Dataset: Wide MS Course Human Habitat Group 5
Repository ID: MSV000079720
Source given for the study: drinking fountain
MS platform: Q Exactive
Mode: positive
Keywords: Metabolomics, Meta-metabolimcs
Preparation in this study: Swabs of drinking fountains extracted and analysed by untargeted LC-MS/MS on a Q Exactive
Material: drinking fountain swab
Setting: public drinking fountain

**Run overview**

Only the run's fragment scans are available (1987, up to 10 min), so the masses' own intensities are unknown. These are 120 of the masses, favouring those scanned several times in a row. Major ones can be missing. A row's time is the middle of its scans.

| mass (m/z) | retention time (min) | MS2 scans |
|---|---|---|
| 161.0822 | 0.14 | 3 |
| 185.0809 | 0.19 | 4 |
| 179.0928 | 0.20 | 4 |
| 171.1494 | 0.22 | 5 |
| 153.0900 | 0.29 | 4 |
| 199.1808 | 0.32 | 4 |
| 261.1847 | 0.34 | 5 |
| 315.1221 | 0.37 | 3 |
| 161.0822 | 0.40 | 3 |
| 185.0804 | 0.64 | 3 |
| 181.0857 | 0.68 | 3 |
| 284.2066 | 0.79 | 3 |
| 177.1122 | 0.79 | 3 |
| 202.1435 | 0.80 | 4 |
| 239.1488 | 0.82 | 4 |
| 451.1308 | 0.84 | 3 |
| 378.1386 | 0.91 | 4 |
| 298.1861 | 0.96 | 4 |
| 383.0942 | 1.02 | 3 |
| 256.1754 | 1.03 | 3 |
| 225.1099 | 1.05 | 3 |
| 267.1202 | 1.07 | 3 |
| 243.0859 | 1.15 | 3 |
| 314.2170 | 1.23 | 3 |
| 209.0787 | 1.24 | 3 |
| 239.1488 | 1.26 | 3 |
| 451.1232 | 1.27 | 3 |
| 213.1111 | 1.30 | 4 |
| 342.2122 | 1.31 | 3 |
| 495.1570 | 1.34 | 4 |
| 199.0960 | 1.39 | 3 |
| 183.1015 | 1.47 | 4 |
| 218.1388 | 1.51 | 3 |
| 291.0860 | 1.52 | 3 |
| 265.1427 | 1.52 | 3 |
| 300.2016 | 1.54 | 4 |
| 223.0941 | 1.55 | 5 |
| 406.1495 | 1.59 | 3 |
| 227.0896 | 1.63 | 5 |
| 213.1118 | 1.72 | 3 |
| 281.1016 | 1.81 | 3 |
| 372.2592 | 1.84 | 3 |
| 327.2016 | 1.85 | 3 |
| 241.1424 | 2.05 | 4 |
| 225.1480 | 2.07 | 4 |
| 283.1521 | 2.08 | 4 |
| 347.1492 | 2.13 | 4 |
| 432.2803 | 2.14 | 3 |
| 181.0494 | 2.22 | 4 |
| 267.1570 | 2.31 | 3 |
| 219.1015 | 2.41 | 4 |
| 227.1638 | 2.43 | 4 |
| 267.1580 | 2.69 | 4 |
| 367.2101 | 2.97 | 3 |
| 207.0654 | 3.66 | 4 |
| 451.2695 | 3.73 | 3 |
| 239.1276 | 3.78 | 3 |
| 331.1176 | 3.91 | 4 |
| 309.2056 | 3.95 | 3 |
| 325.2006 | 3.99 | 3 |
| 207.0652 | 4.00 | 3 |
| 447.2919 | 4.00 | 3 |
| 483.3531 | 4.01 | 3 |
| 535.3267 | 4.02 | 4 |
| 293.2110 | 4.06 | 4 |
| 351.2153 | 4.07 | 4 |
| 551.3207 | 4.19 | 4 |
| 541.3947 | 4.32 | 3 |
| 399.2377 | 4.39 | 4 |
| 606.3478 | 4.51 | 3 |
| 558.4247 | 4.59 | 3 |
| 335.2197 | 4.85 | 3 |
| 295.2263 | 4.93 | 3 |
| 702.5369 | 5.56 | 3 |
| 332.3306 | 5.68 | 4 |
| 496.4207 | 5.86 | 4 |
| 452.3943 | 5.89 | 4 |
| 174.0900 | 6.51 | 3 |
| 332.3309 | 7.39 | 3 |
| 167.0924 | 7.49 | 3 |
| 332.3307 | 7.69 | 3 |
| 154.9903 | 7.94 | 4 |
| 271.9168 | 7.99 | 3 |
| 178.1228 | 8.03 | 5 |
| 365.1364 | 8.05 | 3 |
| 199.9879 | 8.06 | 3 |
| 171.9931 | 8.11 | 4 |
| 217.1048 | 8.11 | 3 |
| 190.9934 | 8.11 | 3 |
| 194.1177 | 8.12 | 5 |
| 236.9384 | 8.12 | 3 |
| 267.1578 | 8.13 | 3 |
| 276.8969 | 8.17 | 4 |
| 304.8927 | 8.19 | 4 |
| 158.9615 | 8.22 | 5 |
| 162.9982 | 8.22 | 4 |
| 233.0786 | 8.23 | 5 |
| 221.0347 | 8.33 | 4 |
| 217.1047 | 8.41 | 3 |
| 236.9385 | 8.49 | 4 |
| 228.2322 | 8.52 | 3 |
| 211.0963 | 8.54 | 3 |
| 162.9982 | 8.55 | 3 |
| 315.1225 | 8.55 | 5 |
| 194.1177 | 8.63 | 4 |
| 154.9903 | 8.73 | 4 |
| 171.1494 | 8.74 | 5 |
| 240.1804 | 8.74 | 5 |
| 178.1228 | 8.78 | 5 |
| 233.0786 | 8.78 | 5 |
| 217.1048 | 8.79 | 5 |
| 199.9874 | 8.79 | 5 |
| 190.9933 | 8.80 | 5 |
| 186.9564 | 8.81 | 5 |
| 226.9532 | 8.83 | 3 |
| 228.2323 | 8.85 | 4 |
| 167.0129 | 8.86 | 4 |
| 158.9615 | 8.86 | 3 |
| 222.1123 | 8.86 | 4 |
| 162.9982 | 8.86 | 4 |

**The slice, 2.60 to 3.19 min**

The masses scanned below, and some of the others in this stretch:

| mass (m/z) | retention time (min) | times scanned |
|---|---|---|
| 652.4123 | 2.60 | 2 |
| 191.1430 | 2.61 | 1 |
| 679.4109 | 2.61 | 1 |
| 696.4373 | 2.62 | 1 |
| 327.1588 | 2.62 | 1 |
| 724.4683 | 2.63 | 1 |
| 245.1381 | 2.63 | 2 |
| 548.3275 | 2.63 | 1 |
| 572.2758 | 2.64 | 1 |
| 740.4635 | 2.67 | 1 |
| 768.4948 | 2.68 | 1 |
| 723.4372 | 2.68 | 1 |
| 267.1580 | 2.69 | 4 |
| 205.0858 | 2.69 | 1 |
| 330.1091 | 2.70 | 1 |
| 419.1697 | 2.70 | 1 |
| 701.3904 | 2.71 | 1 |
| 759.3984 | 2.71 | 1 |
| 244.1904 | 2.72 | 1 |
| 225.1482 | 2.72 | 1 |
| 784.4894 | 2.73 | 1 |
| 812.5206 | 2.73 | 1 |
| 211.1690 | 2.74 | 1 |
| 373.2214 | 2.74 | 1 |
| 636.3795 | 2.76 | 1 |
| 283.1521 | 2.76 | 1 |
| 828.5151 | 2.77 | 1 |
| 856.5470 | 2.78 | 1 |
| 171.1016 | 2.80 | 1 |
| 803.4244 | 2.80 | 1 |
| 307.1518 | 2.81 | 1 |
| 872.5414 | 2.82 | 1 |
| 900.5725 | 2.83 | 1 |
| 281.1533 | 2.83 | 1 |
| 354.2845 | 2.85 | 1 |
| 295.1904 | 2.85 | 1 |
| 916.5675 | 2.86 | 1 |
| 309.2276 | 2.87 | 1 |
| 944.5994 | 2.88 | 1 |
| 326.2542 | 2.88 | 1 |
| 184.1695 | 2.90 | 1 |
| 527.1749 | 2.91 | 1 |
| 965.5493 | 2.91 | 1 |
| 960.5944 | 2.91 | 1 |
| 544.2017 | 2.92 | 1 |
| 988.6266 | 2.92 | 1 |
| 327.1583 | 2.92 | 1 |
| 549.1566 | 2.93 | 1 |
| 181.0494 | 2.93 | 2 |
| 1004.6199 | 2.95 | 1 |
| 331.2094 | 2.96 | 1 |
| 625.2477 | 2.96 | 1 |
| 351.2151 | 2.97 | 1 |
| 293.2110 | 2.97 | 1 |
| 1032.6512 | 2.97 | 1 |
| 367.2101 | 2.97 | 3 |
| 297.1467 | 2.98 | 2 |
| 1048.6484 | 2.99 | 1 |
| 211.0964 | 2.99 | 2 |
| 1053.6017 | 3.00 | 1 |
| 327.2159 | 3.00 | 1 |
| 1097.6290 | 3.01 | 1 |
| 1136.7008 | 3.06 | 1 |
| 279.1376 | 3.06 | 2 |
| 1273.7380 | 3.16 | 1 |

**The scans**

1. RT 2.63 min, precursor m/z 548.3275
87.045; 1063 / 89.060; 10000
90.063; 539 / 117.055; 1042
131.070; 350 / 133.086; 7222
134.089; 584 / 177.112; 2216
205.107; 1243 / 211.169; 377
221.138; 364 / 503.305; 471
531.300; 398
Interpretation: Ion C23H50NO13+, likely [M+NH4]+ of C23H46O13; structure open. Likely class: Carboxylic acids and derivatives.
Structure candidates for C23H46O13 [M+NH4]+, most likely first: O=C(O)CCOCCOCCOCCOCCOCCOCCOCCOCCOCCOCCO 0.20 | COC(=O)COCCOCCOCCOCCOCCOCCOCCOCCOCCOCCO 0.12 | O=COCCOCCOCCOCCOCCOCCOCCOCCOCCOCCOCCO (in silico) 0.11 | something else 0.57

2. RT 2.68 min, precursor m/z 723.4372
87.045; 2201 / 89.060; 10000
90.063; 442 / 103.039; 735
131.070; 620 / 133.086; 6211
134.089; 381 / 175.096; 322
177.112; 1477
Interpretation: C32H66O17, seen as [M+H]+; assigned to HO-PEG16-OH, OCCOCCOCCOCCOCCOCCOCCOCCOCCOCCOCCOCCOCCOCCOCCOCCO. Likely class: Organooxygen compounds.
Structure candidates for C32H66O17 [M+H]+, most likely first: HO-PEG16-OH, OCCOCCOCCOCCOCCOCCOCCOCCOCCOCCOCCOCCOCCOCCOCCOCCO 0.95 | something else 0.05

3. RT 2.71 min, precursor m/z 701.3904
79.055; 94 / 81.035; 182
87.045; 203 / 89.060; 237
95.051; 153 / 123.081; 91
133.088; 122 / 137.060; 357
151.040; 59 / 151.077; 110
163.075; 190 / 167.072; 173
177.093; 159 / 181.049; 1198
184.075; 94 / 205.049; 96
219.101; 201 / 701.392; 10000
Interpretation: Tentatively HO-PEG15-OH, OCCOCCOCCOCCOCCOCCOCCOCCOCCOCCOCCOCCOCCOCCOCCO or a related isomer (C30H62O16, [M+Na]+). Another ion of the same compound would help confirm this.

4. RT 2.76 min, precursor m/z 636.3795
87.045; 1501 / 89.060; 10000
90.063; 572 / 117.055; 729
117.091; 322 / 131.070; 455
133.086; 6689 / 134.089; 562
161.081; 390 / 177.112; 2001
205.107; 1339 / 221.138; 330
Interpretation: Level 3: related to the [M+NH4]+ ion of HO-PEG13-OH, OCCOCCOCCOCCOCCOCCOCCOCCOCCOCCOCCOCCOCCO, with +CO (+27.9949 Da). Ion C27H58NO15+, neutral C27H54O15. The scaffold is a hypothesis.

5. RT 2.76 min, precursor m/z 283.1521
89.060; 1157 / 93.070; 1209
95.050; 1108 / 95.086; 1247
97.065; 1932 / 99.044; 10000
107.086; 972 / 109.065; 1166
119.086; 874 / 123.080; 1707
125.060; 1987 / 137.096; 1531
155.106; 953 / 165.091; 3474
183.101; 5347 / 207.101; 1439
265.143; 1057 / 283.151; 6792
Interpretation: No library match. No confident formula. Neutral losses: H2O to 265.143. Small ions: 125.060 C7H9O2+, 123.080 C8H11O+, 99.044 C5H7O2+, 97.065 C6H9O+, 95.086 C7H11+.

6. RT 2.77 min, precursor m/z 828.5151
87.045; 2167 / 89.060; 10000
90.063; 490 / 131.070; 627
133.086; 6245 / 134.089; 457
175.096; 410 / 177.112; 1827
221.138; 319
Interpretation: [M+NH4]+ of C36H74O19, probably OCCOCCOCCOCCOCCOCCOCCOCCOCCOCCOCCOCCOCCOCCOCCOCCOCCOCCO. Likely class: Organooxygen compounds.
Structure candidates for C36H74O19 [M+NH4]+, most likely first: OCCOCCOCCOCCOCCOCCOCCOCCOCCOCCOCCOCCOCCOCCOCCOCCOCCOCCO 0.70 | something else 0.30

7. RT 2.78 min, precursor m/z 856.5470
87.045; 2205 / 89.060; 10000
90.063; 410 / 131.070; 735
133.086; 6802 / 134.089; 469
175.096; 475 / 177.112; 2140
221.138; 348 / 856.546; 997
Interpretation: Fragment formulas: 177.112 C8H17O4+, 175.096 C8H15O4+, 131.070 C6H11O3+, 89.060 C4H9O2+, 87.045 C4H7O2+. Ion formula probably C38H82NO19+. Likely class: Organooxygen compounds.
Structure candidates for C38H78O19 [M+NH4]+, most likely first: CCC(CO)(COCCOCCOCCOCCOCCOCCOCCOCCO)COCCOCCOCCOCCOCCOCCOCCOCCO (in silico) 0.08 | OCCOCCOCCOCCOCCOCCOCCOCCOCCCCOCCOCCOCCOCCOCCOCCOCCOCCOCCO 0.04 | something else 0.88

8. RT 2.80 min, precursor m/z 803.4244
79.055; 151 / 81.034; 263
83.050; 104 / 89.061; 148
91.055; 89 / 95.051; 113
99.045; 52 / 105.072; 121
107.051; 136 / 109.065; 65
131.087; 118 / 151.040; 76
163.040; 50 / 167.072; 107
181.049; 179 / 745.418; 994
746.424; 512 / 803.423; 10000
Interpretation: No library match. No confident formula. Small ions: 109.065 C7H9O+, 81.034 C5H5O+, 79.055 C6H7+.

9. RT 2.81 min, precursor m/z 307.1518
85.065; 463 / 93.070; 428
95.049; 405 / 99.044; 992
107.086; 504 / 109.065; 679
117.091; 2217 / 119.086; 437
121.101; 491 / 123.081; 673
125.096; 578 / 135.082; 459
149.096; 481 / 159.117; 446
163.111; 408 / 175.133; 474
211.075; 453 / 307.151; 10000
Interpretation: Ion C15H24NaO5+, likely [M+Na]+ of C15H24O5; structure open. This scan alone may not settle the call.

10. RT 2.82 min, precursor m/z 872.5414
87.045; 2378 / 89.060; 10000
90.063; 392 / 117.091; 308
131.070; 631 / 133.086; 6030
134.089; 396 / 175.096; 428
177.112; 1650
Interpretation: Assigned ions: 177.112 C8H17O4+, 89.060 C4H9O2+, 87.045 C4H7O2+. [M+NH4]+ of C38H78O20, probably OCCOCCOCCOCCOCCOCCOCCOCCOCCOCCOCCOCCOCCOCCOCCOCCOCCOCCOCCO. Likely class: Organooxygen compounds.
Structure candidates for C38H78O20 [M+NH4]+, most likely first: OCCOCCOCCOCCOCCOCCOCCOCCOCCOCCOCCOCCOCCOCCOCCOCCOCCOCCOCCO 0.73 | something else 0.27

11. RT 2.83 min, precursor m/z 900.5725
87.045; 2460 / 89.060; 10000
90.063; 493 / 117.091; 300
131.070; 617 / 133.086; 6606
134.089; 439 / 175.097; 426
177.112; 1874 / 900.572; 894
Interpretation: Ion formula probably C40H86NO20+.

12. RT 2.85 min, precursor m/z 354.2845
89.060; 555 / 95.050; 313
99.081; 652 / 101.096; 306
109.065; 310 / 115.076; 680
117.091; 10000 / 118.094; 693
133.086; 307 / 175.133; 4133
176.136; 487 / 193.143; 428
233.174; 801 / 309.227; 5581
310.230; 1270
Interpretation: Assigned ions: 309.227 C15H33O6+, 175.133 C9H19O3+, 117.091 C6H13O2+. Ion C17H40NO6+, likely [M+NH4]+ of C17H36O6; structure open.
Structure candidates for C17H36O6 [M+NH4]+, most likely first: CCOCC(C)OCC(C)OCC(C)OCC(C)OCC(C)O 0.17 | CCOC(C)COC(C)COC(C)COC(C)COC(C)CO 0.05 | something else 0.78

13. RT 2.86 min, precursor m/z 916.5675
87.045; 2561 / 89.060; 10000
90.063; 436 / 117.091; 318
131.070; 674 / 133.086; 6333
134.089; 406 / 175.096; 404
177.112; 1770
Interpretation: Fragments: 89.060 C4H9O2+, 87.045 C4H7O2+. [M+NH4]+ of C40H82O21, probably OCCOCCOCCOCCOCCOCCOCCOCCOCCOCCOCCOCCOCCOCCOCCOCCOCCOCCOCCOCCO. Likely class: Organooxygen compounds.
Structure candidates for C40H82O21 [M+NH4]+, most likely first: OCCOCCOCCOCCOCCOCCOCCOCCOCCOCCOCCOCCOCCOCCOCCOCCOCCOCCOCCOCCO 0.77 | something else 0.23

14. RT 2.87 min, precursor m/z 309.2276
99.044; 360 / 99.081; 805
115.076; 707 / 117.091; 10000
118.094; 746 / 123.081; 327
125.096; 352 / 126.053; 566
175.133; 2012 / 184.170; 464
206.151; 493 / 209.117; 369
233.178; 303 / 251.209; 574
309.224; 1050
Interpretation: Fragment formulas: 175.133 C9H19O3+, 117.091 C6H13O2+, 115.076 C6H11O2+, 99.081 C6H11O+. Ion C15H33O6+, likely [M+H]+ of C15H32O6; structure open. Likely class: Organooxygen compounds.
Structure candidates for C15H32O6 [M+H]+, most likely first: OCCCOCCCOCCCOCCCOCCCO 0.09 | PPG (5), CC(O)COC(C)COC(C)COC(C)COC(C)CO 0.05 | something else 0.86

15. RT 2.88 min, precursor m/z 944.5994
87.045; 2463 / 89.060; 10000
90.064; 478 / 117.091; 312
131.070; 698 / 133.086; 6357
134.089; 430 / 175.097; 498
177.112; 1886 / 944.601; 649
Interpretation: Fragments: 89.060 C4H9O2+, 87.045 C4H7O2+. Ion formula probably C42H90NO21+.

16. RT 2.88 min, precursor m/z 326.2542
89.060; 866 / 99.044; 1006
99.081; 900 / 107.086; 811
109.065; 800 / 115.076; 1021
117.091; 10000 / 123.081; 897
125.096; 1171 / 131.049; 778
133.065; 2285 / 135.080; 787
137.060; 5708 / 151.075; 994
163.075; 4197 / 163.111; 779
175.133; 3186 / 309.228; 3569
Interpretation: Comes out with scan 14, and the two masses fit one molecule, C15H32O6, as [M+H]+ there and [M+NH4]+ here. So this ion is probably C15H36NO6+.
Structure candidates for C15H32O6 [M+NH4]+, most likely first: OCCCOCCCOCCCOCCCOCCCO 0.24 | PPG (5), CC(O)COC(C)COC(C)COC(C)COC(C)CO 0.07 | something else 0.69

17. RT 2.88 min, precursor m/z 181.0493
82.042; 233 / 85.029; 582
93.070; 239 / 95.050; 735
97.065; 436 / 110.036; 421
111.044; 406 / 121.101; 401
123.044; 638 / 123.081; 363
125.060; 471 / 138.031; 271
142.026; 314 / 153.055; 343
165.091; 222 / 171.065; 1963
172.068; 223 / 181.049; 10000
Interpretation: Fragment formulas: 123.044 C7H7O2+, 95.050 C6H7O+. Tentatively Syringic acid, COc1cc(C(=O)O)cc(OC)c1O (C9H10O5, [M+H-H2O]+).
Structure candidates for C9H10O5 [M+H-H2O]+, most likely first: Syringic acid, COc1cc(C(=O)O)cc(OC)c1O 0.56 | 3-Hydroxy-4,5-dimethoxybenzoic acid, COc1cc(C(=O)O)cc(O)c1OC 0.04 | something else 0.40

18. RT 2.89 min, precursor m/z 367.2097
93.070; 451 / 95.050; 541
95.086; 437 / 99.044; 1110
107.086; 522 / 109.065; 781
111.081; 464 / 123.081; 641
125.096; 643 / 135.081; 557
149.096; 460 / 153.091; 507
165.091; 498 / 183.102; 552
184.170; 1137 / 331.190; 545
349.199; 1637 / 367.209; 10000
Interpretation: Ion C18H32NaO6+, likely [M+Na]+ of C18H32O6; structure open. This scan alone may not settle the call.
Structure candidates for C18H32O6 [M+Na]+, most likely first: delta14-9-PhytoF, CCC(O)C=CC(O)C1CC(O)C(CCCCCCCC(=O)O)O1 0.07 | delta10-13-PhytoF, CCC1OC(C(O)C=CC(O)CCCCCCCC(=O)O)CC1O 0.03 | FA 18:2+4O, CCC(O)C1CC(O)C(C=CC(O)CCCCCCCC(=O)O)O1 0.03 | something else 0.87

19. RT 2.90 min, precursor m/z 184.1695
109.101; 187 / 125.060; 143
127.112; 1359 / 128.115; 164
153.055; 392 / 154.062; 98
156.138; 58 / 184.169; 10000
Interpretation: Assigned product ions: 156.138 C9H18NO+, 127.112 C8H15O+, 109.101 C8H13+. Ion formula C11H22NO+; adduct and structure open.

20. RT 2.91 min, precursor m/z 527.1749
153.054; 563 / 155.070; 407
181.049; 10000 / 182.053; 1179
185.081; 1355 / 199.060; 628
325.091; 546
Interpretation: Tentatively COc1cc(C(=O)OCC2OC(Oc3cc(OC)c(OC)c(OC)c3)C(O)C(O)C2O)cc(OC)c1O or a related isomer (C24H30O13, [M+H]+). Likely class: Tannins.
Structure candidates for C24H30O13 [M+H]+, most likely first: COc1cc(C(=O)OCC2OC(Oc3cc(OC)c(OC)c(OC)c3)C(O)C(O)C2O)cc(OC)c1O 0.12 | COc1cc(OC)c(OC2OC(COC(=O)c3cc(OC)c(O)c(OC)c3)C(O)C(O)C2O)c(OC)c1 (in silico) 0.04 | something else 0.84

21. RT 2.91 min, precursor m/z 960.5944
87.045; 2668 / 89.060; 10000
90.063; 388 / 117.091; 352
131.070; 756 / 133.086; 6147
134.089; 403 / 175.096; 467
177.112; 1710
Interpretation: Fragment formulas: 177.112 C8H17O4+, 89.060 C4H9O2+, 87.045 C4H7O2+. [M+NH4]+ of C42H86O22, probably OCCOCCOCCOCCOCCOCCOCCOCCOCCOCCOCCOCCOCCOCCOCCOCCOCCOCCOCCOCCOCCO. Likely class: Organooxygen compounds.
Structure candidates for C42H86O22 [M+NH4]+, most likely first: OCCOCCOCCOCCOCCOCCOCCOCCOCCOCCOCCOCCOCCOCCOCCOCCOCCOCCOCCOCCOCCO 0.77 | something else 0.23

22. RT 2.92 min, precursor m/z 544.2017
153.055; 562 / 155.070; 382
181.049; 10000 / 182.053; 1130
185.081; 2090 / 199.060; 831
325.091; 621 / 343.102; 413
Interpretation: Elutes with scan 20, and together they fit one molecule, C24H30O13, as [M+H]+ there and [M+NH4]+ here. Tentatively COc1cc(C(=O)OCC2OC(Oc3cc(OC)c(OC)c(OC)c3)C(O)C(O)C2O)cc(OC)c1O or a related isomer (C24H30O13, [M+NH4]+). Likely class: Tannins.
Structure candidates for C24H30O13 [M+NH4]+, most likely first: COc1cc(C(=O)OCC2OC(Oc3cc(OC)c(OC)c(OC)c3)C(O)C(O)C2O)cc(OC)c1O 0.38 | something else 0.62

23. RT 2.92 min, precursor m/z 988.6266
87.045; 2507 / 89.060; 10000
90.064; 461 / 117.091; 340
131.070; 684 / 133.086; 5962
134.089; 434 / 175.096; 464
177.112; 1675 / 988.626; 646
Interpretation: Peaks explained: 89.060 C4H9O2+, 87.045 C4H7O2+. Ion formula probably C44H94NO22+.
Structure candidates for C44H90O22 [M+NH4]+, most likely first: OCCOCCOCCOCCOCCOCCOCCOCCOCCOCCOCCCCOCCOCCOCCOCCOCCOCCOCCOCCOCCOCCO 0.08 | CCOCCOCCOCCOCCOCCOCCOCCOCCOCCOCCOCCOCCOCCOCCOCCOCCOCCOCCOCCOCCOCCO (in silico) 0.08 | something else 0.84

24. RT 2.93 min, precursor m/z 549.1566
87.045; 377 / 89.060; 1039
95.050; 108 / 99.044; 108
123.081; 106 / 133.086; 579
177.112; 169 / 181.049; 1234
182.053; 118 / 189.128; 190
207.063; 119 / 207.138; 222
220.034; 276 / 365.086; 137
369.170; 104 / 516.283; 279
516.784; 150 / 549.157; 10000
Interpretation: Comes out with scan 20, and together they fit one molecule, C24H30O13, as [M+H]+ there and [M+Na]+ here. The ion is then C24H30NaO13+.

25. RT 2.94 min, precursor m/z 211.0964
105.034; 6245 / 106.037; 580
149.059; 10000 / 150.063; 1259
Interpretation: [M+H]+ of C11H14O4, probably 2-(2-Hydroxyethoxy)ethyl benzoate, O=C(OCCOCCO)c1ccccc1. Likely class: Benzene and substituted derivatives.
Structure candidates for C11H14O4 [M+H]+, most likely first: 2-(2-Hydroxyethoxy)ethyl benzoate, O=C(OCCOCCO)c1ccccc1 0.76 | something else 0.24

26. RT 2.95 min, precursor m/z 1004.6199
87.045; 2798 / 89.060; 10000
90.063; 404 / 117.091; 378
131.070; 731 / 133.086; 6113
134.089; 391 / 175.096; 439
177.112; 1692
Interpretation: Fragments: 177.112 C8H17O4+, 175.096 C8H15O4+, 131.070 C6H11O3+, 89.060 C4H9O2+, 87.045 C4H7O2+. [M+NH4]+ of C44H90O23, probably OCCOCCOCCOCCOCCOCCOCCOCCOCCOCCOCCOCCOCCOCCOCCOCCOCCOCCOCCOCCOCCOCCO. Likely class: Organooxygen compounds.
Structure candidates for C44H90O23 [M+NH4]+, most likely first: OCCOCCOCCOCCOCCOCCOCCOCCOCCOCCOCCOCCOCCOCCOCCOCCOCCOCCOCCOCCOCCOCCO 0.75 | something else 0.25

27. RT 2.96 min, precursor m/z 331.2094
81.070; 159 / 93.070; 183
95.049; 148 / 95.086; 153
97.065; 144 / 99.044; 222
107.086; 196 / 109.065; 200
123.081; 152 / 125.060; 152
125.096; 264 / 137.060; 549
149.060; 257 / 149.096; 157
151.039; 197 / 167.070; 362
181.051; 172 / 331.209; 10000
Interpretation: Ion C15H32NaO6+, likely [M+Na]+ of C15H32O6; structure open. Another ion of the same compound would help confirm this.

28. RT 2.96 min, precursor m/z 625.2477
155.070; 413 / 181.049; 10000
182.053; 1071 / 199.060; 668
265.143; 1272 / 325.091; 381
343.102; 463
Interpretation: Tentatively COc1cc(C(=O)OCC2OC(OC3CC4(C)COC(C)(C3)C4(O)C=CC(C)=CC(=O)O)C(O)C(O)C2O)cc(OC)c1O or a related isomer (C30H40O14, [M+H]+). Likely class: Tannins.

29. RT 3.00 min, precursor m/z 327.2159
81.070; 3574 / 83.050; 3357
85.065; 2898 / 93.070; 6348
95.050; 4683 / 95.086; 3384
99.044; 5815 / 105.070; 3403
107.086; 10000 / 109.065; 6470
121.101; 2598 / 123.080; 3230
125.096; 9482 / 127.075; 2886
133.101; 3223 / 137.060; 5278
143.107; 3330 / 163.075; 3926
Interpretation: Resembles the [M+H-H2O]+ spectrum of FA 18:3;O2 (m/z 293.2111); the precursor differs by +H2O2. That gives C18H31O5+. The link is tentative.

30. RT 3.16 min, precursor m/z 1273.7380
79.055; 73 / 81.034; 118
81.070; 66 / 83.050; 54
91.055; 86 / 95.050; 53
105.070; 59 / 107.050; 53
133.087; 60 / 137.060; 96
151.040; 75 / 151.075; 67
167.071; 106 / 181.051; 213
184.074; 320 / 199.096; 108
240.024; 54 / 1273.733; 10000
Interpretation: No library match. No confident formula. Small ions: 167.071 C9H11O3+, 105.070 C8H9+, 95.050 C6H7O+, 91.055 C7H7+, 81.070 C6H9+. Possible markers: 91.055 (benzyl or tropylium).

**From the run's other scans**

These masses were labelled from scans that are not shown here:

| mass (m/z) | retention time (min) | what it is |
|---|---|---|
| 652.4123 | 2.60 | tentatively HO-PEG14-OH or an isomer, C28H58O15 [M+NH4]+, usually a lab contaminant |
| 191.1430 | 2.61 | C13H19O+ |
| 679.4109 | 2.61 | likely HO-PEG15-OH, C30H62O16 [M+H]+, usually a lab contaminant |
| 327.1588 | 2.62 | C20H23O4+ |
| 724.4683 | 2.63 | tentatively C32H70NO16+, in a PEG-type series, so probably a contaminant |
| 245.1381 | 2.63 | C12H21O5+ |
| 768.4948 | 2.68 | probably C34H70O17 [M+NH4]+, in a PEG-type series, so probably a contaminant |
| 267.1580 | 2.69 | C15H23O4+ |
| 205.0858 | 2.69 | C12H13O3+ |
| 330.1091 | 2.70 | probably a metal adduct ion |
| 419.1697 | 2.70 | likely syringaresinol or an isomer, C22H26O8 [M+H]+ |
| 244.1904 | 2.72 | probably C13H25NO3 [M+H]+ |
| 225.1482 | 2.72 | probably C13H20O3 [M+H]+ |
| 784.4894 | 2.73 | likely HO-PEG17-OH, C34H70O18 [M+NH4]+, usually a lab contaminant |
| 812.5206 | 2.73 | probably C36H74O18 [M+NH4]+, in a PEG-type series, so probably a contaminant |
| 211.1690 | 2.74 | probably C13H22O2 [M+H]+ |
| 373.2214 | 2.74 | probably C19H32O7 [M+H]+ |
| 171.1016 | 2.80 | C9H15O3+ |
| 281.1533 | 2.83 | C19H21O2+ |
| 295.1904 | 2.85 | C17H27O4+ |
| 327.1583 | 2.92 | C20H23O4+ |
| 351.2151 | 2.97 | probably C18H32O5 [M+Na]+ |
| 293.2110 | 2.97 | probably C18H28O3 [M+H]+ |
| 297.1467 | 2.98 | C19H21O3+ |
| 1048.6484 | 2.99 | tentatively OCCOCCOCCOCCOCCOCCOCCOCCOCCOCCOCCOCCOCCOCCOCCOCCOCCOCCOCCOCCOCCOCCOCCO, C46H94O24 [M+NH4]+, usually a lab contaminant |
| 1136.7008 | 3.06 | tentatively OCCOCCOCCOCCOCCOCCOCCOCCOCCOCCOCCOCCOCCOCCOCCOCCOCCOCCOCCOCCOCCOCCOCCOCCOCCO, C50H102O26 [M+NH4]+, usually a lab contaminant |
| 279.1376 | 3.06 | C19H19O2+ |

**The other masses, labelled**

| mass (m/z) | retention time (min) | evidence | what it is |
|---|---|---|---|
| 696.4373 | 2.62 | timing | probably [M+NH4]+ of the molecule that gives 679.4109 (likely HO-PEG15-OH), usually a lab contaminant |
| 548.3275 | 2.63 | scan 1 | probably C23H46O13 [M+NH4]+ |
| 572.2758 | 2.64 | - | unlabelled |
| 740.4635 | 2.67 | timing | probably [M+NH4]+ of the molecule that gives 723.4372 (HO-PEG16-OH), usually a lab contaminant |
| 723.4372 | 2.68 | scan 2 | HO-PEG16-OH, C32H66O17 [M+H]+, usually a lab contaminant |
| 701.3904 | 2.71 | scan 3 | tentatively HO-PEG15-OH or an isomer, C30H62O16 [M+Na]+, usually a lab contaminant |
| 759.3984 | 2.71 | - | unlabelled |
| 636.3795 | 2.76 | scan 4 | probably C27H54O15 [M+NH4]+ |
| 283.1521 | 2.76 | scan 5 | unlabelled |
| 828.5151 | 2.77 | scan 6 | likely OCCOCCOCCOCCOCCOCCOCCOCCOCCOCCOCCOCCOCCOCCOCCOCCOCCOCCO, C36H74O19 [M+NH4]+, usually a lab contaminant |
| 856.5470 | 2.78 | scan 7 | tentatively C38H82NO19+, in a PEG-type series, so probably a contaminant |
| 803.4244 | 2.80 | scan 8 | unlabelled |
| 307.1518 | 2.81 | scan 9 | probably C15H24O5 [M+Na]+ |
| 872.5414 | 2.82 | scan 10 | likely OCCOCCOCCOCCOCCOCCOCCOCCOCCOCCOCCOCCOCCOCCOCCOCCOCCOCCOCCO, C38H78O20 [M+NH4]+, usually a lab contaminant |
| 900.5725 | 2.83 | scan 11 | tentatively C40H86NO20+, in a PEG-type series, so probably a contaminant |
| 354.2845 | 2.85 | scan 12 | probably C17H36O6 [M+NH4]+ |
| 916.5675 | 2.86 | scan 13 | likely OCCOCCOCCOCCOCCOCCOCCOCCOCCOCCOCCOCCOCCOCCOCCOCCOCCOCCOCCOCCO, C40H82O21 [M+NH4]+, usually a lab contaminant |
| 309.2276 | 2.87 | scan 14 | probably C15H32O6 [M+H]+ |
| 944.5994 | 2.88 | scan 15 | tentatively C42H90NO21+, in a PEG-type series, so probably a contaminant |
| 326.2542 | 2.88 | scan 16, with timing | probably [M+NH4]+ of the molecule that gives 309.2276 (C15H32O6) |
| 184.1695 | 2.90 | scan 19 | C11H22NO+ |
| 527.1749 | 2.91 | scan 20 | tentatively COc1cc(C(=O)OCC2OC(Oc3cc(OC)c(OC)c(OC)c3)C(O)C(O)C2O)cc(OC)c1O or an isomer, C24H30O13 [M+H]+ |
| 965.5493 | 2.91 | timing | probably [M+Na]+ of the molecule that gives 960.5944 (C42H86O22), usually a lab contaminant |
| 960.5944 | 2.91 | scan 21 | likely OCCOCCOCCOCCOCCOCCOCCOCCOCCOCCOCCOCCOCCOCCOCCOCCOCCOCCOCCOCCOCCO, C42H86O22 [M+NH4]+, usually a lab contaminant |
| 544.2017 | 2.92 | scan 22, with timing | probably [M+NH4]+ of the molecule that gives 527.1749 (C24H30O13) |
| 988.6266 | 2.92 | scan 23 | tentatively C44H94NO22+, in a PEG-type series, so probably a contaminant |
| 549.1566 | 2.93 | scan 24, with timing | probably [M+Na]+ of the molecule that gives 527.1749 (C24H30O13) |
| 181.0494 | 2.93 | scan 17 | tentatively Syringic acid, C9H10O5 [M+H-H2O]+ |
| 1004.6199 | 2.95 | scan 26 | likely OCCOCCOCCOCCOCCOCCOCCOCCOCCOCCOCCOCCOCCOCCOCCOCCOCCOCCOCCOCCOCCOCCO, C44H90O23 [M+NH4]+, usually a lab contaminant |
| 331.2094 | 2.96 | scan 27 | probably C15H32O6 [M+Na]+ |
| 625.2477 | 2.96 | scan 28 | tentatively COc1cc(C(=O)OCC2OC(OC3CC4(C)COC(C)(C3)C4(O)C=CC(C)=CC(=O)O)C(O)C(O)C2O)cc(OC)c1O or an isomer, C30H40O14 [M+H]+ |
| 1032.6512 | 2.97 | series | probably an ethoxylated polymer, in a series with steps of C2H4O |
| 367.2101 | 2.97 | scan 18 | probably C18H32O6 [M+Na]+ |
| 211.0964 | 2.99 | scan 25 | likely 2-(2-Hydroxyethoxy)ethyl benzoate, C11H14O4 [M+H]+, usually a lab contaminant |
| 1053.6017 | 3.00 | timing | probably [M+Na]+ of the molecule that gives 1048.6484 (C46H94O24), usually a lab contaminant |
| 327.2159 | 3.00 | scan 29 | C18H31O5+ |
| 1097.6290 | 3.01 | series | probably an ethoxylated polymer, in a series with steps of C2H4O |
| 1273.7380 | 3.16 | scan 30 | unlabelled |

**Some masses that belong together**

- At 2.61 min, 2 masses probably come from one molecule, likely HO-PEG15-OH (C30H62O16), usually a lab contaminant: 679.4109 [M+H]+ and 696.4373 [M+NH4]+.
- At 2.68 min, 2 masses probably come from one molecule, HO-PEG16-OH (C32H66O17), usually a lab contaminant: 723.4372 [M+H]+ and 740.4635 [M+NH4]+.
- At 2.87 min, 2 masses probably come from one molecule, C15H32O6: 309.2276 [M+H]+ and 326.2542 [M+NH4]+.
- At 2.91 min, 3 masses probably come from one molecule, tentatively COc1cc(C(=O)OCC2OC(Oc3cc(OC)c(OC)c(OC)c3)C(O)C(O)C2O)cc(OC)c1O or an isomer (C24H30O13): 527.1749 [M+H]+, 549.1566 [M+Na]+ and 544.2017 [M+NH4]+.
- At 2.91 min, 2 masses probably come from one molecule, likely OCCOCCOCCOCCOCCOCCOCCOCCOCCOCCOCCOCCOCCOCCOCCOCCOCCOCCOCCOCCOCCO (C42H86O22), usually a lab contaminant: 960.5944 [M+NH4]+ and 965.5493 [M+Na]+.
- At 2.99 min, 2 masses probably come from one molecule, tentatively OCCOCCOCCOCCOCCOCCOCCOCCOCCOCCOCCOCCOCCOCCOCCOCCOCCOCCOCCOCCOCCOCCOCCO (C46H94O24), usually a lab contaminant: 1048.6484 [M+NH4]+ and 1053.6017 [M+Na]+.